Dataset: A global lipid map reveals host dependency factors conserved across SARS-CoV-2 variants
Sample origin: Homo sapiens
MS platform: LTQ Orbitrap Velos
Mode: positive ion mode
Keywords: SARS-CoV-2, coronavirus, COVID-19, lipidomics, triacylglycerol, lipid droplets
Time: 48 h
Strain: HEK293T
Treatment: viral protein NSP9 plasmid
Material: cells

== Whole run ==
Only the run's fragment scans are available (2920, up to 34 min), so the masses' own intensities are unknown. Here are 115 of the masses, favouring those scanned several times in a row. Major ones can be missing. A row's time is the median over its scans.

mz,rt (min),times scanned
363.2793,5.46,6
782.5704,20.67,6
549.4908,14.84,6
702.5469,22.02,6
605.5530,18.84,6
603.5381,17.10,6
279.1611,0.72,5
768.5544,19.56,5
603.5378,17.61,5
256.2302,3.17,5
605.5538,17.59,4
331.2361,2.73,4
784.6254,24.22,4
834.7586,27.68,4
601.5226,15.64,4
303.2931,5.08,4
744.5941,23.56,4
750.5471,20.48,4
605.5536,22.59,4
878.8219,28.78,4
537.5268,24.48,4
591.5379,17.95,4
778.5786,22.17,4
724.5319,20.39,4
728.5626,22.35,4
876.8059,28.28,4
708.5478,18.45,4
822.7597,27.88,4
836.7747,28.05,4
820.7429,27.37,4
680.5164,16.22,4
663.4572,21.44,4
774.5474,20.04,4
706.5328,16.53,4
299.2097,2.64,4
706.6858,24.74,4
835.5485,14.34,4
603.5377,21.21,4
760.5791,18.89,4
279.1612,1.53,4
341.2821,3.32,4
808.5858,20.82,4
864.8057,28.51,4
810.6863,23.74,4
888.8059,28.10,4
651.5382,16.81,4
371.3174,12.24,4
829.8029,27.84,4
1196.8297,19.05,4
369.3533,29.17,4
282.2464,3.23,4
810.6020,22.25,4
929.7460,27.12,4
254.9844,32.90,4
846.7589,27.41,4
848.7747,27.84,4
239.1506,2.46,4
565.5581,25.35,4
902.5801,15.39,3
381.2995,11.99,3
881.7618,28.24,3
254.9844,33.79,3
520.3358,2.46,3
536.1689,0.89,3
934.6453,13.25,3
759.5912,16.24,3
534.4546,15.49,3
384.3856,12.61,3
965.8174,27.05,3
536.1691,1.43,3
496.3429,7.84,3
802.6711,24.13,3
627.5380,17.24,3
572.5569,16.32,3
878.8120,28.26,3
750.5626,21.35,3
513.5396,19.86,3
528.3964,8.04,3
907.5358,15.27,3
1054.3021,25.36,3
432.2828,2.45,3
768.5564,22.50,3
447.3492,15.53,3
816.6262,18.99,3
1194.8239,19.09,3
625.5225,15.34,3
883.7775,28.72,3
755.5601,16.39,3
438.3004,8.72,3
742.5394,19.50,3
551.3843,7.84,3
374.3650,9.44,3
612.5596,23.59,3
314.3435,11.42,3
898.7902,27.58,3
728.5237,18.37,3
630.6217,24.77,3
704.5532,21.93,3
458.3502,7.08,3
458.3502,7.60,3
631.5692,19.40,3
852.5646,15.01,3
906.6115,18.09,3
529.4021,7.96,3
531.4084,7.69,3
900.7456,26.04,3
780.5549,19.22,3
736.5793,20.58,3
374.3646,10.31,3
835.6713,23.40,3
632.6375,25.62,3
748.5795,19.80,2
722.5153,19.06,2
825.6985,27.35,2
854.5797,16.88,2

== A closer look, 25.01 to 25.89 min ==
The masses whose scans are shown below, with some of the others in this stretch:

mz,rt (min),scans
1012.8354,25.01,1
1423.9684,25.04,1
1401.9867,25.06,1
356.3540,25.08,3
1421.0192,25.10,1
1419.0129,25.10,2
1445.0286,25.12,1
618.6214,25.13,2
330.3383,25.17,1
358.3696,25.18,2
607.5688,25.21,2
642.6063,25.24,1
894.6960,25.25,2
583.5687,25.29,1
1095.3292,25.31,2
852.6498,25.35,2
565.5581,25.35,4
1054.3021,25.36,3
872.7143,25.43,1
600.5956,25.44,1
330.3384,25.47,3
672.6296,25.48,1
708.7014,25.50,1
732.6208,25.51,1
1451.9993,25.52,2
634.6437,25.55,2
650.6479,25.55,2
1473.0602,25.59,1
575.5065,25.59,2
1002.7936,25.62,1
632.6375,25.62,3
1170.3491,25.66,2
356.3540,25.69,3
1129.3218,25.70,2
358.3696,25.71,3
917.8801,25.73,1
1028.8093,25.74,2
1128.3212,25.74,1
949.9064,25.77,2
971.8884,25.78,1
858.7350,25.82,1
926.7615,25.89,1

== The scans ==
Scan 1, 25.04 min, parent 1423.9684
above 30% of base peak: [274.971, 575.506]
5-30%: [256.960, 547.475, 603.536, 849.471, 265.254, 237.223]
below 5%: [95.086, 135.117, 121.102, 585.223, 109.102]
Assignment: A weak lead: CL 68:4, C77H142O17P2, [M+Na]+. Confidence 0.53.
Fragment ions: 95.086: C7H11+; 237.223: C16H29O+; 256.960: C3H8NaO8P2+; 265.254: C18H33O+; 274.971: C3H10NaO9P2+

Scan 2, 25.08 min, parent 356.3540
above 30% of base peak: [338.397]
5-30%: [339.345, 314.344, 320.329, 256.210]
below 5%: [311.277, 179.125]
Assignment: Best ion formula, uncertain: C22H46NO2+. Some main peaks are unassigned, so the spectrum may be mixed.

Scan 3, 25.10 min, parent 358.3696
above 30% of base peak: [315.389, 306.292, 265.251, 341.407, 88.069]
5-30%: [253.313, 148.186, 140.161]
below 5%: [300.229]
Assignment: Best ion formula, uncertain: C22H48NO2+. Some main peaks are unassigned, so the spectrum may be mixed.

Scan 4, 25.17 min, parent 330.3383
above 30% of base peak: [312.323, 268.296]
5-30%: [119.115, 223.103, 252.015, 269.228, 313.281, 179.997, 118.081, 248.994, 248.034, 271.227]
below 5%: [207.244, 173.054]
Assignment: Best ion formula, uncertain: C20H44NO2+.

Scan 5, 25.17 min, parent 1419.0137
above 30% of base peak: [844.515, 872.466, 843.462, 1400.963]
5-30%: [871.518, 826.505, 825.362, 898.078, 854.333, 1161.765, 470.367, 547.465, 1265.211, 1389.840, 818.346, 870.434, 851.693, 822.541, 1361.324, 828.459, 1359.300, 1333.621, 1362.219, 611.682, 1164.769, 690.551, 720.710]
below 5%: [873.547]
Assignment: Appears at about the same time as scan 1, and the two masses fit one molecule, C77H142O17P2, as [M+Na]+ there and [M+NH4]+ here. The ion is then C77H146NO17P2+.

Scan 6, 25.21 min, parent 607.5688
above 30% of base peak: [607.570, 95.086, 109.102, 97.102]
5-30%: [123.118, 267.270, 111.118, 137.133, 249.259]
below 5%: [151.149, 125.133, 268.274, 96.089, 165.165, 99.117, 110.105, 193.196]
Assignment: Ion formula C39H75O4+; adduct and structure open. Confidence 1.00. Likely class: Glycerolipids.
Fragment ions: 95.086: C7H11+; 97.102: C7H13+; 99.117: C7H15+; 109.102: C8H13+; 111.118: C8H15+; 123.118: C9H15+; 125.133: C9H17+; 137.133: C10H17+; 151.149: C11H19+; 165.165: C12H21+; 249.259: C18H33+; 267.270: C18H35O+; 607.570: C39H75O4+ precursor

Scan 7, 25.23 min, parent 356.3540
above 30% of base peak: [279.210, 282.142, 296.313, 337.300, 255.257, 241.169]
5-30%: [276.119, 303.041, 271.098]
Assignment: Best ion formula, uncertain: C22H46NO2+. Some main peaks are unassigned, so the spectrum may be mixed.

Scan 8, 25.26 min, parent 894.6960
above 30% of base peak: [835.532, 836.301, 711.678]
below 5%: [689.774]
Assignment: Best ion formula, uncertain: C50H98NNaO8P+. This ion alone may not settle the call. Some main peaks are unassigned, so the spectrum may be mixed.

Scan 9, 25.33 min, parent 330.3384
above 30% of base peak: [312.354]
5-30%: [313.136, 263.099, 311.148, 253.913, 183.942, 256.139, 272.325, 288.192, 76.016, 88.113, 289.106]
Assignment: Best ion formula, uncertain: C20H44NO2+. Some main peaks are unassigned, so the spectrum may be mixed.

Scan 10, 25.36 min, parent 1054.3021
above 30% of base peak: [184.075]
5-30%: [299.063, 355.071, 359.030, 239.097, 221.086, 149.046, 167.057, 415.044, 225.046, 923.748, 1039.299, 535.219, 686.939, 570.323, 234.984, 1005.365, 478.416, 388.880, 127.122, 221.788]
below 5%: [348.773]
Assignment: Likely siloxane background ion. A better scan would help confirm this. Confidence 0.93.

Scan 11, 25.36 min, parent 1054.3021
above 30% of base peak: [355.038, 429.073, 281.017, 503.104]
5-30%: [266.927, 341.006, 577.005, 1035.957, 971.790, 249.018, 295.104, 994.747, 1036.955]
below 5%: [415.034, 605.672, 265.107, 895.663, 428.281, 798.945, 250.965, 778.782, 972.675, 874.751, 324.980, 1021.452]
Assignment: Likely siloxane background ion. A better scan would help confirm this. Confidence 0.93.

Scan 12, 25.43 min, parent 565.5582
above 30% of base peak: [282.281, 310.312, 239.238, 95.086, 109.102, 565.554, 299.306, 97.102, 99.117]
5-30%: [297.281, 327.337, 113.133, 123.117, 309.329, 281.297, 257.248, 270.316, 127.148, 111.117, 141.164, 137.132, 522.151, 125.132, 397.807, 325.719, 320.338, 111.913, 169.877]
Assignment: Best ion formula, uncertain: C37H73O3+. This ion alone may not settle the call. Confidence 0.73.
Fragment ions: 95.086: C7H11+; 97.102: C7H13+; 99.117: C7H15+; 109.102: C8H13+; 111.117: C8H15+; 113.133: C8H17+; 123.117: C9H15+; 127.148: C9H19+; 137.132: C10H17+; 141.164: C10H21+; 239.238: C16H31O+; 257.248: C16H33O2+; 297.281: C19H37O2+; 565.554: C37H73O3+ precursor

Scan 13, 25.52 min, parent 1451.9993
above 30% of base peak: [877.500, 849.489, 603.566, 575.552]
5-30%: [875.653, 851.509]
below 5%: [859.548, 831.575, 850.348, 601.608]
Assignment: Best ion formula, uncertain: C79H146NaO17P2+. A better scan would help confirm this. Some main peaks are unassigned, so the spectrum may be mixed.

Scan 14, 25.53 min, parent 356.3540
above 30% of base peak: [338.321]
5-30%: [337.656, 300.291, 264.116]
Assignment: Candidate ion formulas, none certain: C22H46NO2+, score 0.63. If right, neutral C22H45NO2, [M+H]+. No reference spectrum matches.

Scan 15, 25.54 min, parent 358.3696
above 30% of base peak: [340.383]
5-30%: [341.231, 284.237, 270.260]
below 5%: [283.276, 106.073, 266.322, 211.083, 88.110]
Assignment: Best ion formula, uncertain: C22H48NO2+.

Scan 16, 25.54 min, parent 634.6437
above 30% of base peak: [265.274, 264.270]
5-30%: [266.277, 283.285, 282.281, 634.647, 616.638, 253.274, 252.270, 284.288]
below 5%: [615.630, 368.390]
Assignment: Ion formula C42H82NO2+; adduct and structure open. The selected precursor is its M+2 isotope peak.

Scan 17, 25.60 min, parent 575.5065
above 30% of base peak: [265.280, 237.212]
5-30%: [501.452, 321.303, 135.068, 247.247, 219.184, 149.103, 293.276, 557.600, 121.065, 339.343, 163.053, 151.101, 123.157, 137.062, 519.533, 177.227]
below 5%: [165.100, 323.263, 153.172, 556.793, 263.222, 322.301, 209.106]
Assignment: Best ion formula, uncertain: C37H67O4+. A better scan would help confirm this. Some main peaks are unassigned, so the spectrum may be mixed.

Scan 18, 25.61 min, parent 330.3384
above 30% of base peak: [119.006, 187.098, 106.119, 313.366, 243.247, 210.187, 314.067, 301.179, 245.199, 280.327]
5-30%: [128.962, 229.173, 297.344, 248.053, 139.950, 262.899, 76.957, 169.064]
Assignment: Best ion formula, uncertain: C20H44NO2+. Some main peaks are unassigned, so the spectrum may be mixed.

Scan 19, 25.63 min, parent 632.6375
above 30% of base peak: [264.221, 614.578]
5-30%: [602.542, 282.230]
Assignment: Ion formula C42H82NO2+; adduct and structure open. A better scan would help confirm this. Some main peaks are unassigned, so the spectrum may be mixed.

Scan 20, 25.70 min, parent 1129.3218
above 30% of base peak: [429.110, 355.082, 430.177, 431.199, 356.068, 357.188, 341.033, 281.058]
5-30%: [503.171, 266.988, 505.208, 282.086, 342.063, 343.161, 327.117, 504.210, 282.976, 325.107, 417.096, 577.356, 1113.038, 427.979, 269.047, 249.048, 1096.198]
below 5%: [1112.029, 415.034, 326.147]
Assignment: Likely siloxane background ion. A better scan would help confirm this. Confidence 0.93.

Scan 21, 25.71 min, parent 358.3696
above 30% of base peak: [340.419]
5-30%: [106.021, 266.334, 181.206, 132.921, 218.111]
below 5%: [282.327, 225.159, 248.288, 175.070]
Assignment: Best ion formula, uncertain: C22H48NO2+.

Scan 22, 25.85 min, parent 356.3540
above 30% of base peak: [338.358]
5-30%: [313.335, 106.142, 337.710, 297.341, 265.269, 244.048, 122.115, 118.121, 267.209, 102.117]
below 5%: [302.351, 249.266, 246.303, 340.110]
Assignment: Best ion formula, uncertain: C22H46NO2+. Some main peaks are unassigned, so the spectrum may be mixed.

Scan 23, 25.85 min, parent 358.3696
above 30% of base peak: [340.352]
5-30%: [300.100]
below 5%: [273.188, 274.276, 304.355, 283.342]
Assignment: Best ion formula, uncertain: C22H48NO2+. Some main peaks are unassigned, so the spectrum may be mixed.

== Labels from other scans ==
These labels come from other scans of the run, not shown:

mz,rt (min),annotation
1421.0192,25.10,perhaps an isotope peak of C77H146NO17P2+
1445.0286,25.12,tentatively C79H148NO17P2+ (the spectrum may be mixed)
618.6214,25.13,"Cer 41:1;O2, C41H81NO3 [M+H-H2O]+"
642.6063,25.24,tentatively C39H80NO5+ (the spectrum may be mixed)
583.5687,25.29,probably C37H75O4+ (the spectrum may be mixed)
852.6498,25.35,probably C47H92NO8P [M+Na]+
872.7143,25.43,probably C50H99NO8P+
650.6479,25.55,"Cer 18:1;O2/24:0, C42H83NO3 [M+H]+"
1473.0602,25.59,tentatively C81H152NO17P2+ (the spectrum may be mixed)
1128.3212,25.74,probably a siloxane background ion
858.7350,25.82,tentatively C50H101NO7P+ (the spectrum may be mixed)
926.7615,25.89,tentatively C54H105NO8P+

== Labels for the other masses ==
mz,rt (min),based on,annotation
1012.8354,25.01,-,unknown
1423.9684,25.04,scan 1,"tentatively CL 68:4, C77H142O17P2 [M+Na]+"
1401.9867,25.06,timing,probably [M+H]+ of the molecule that gives 1423.9684 (tentatively CL 68:4)
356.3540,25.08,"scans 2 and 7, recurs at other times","tentatively C22H46NO2+ (the spectrum may be mixed) (perhaps background, or a peak's tail)"
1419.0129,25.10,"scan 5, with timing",probably [M+NH4]+ of the molecule that gives 1423.9684 (tentatively CL 68:4)
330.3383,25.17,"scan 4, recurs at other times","tentatively C20H44NO2+ (perhaps background, or a peak's tail)"
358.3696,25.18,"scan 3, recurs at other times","tentatively C22H48NO2+ (the spectrum may be mixed) (perhaps background, or a peak's tail)"
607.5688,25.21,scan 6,C39H75O4+
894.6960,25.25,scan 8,tentatively C50H98NNaO8P+ (the spectrum may be mixed)
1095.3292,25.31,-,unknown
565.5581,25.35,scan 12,tentatively C37H73O3+
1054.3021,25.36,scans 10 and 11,probably a siloxane background ion
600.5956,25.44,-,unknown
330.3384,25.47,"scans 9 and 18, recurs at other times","tentatively C20H44NO2+ (the spectrum may be mixed) (perhaps background, or a peak's tail)"
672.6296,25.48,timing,probably [M+Na]+ of the molecule that gives 650.6479 (Cer 18:1;O2/24:0)
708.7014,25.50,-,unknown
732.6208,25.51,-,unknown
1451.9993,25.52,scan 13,tentatively C79H146NaO17P2+ (the spectrum may be mixed)
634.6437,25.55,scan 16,perhaps an isotope peak of C42H82NO2+
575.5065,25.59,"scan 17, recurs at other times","tentatively C37H67O4+ (the spectrum may be mixed) (perhaps background, or a peak's tail)"
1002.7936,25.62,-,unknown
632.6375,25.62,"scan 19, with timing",probably [M+H-H2O]+ of the molecule that gives 650.6479 (Cer 18:1;O2/24:0)
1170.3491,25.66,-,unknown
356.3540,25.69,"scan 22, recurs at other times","tentatively C22H46NO2+ (the spectrum may be mixed) (perhaps background, or a peak's tail)"
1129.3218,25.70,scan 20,probably a siloxane background ion
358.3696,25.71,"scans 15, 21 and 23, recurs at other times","tentatively C22H48NO2+ (perhaps background, or a peak's tail)"
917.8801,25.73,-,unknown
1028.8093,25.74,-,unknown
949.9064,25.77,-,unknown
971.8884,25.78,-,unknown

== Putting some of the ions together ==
- At 25.04 min, 3 masses probably come from one molecule, tentatively CL 68:4 (C77H142O17P2): 1423.9684 [M+Na]+, 1401.9867 [M+H]+ and 1419.0129 [M+NH4]+.
- At 25.55 min, 3 masses probably come from one molecule, Cer 18:1;O2/24:0 (C42H83NO3): 650.6479 [M+H]+, 672.6296 [M+Na]+ and 632.6375 [M+H-H2O]+.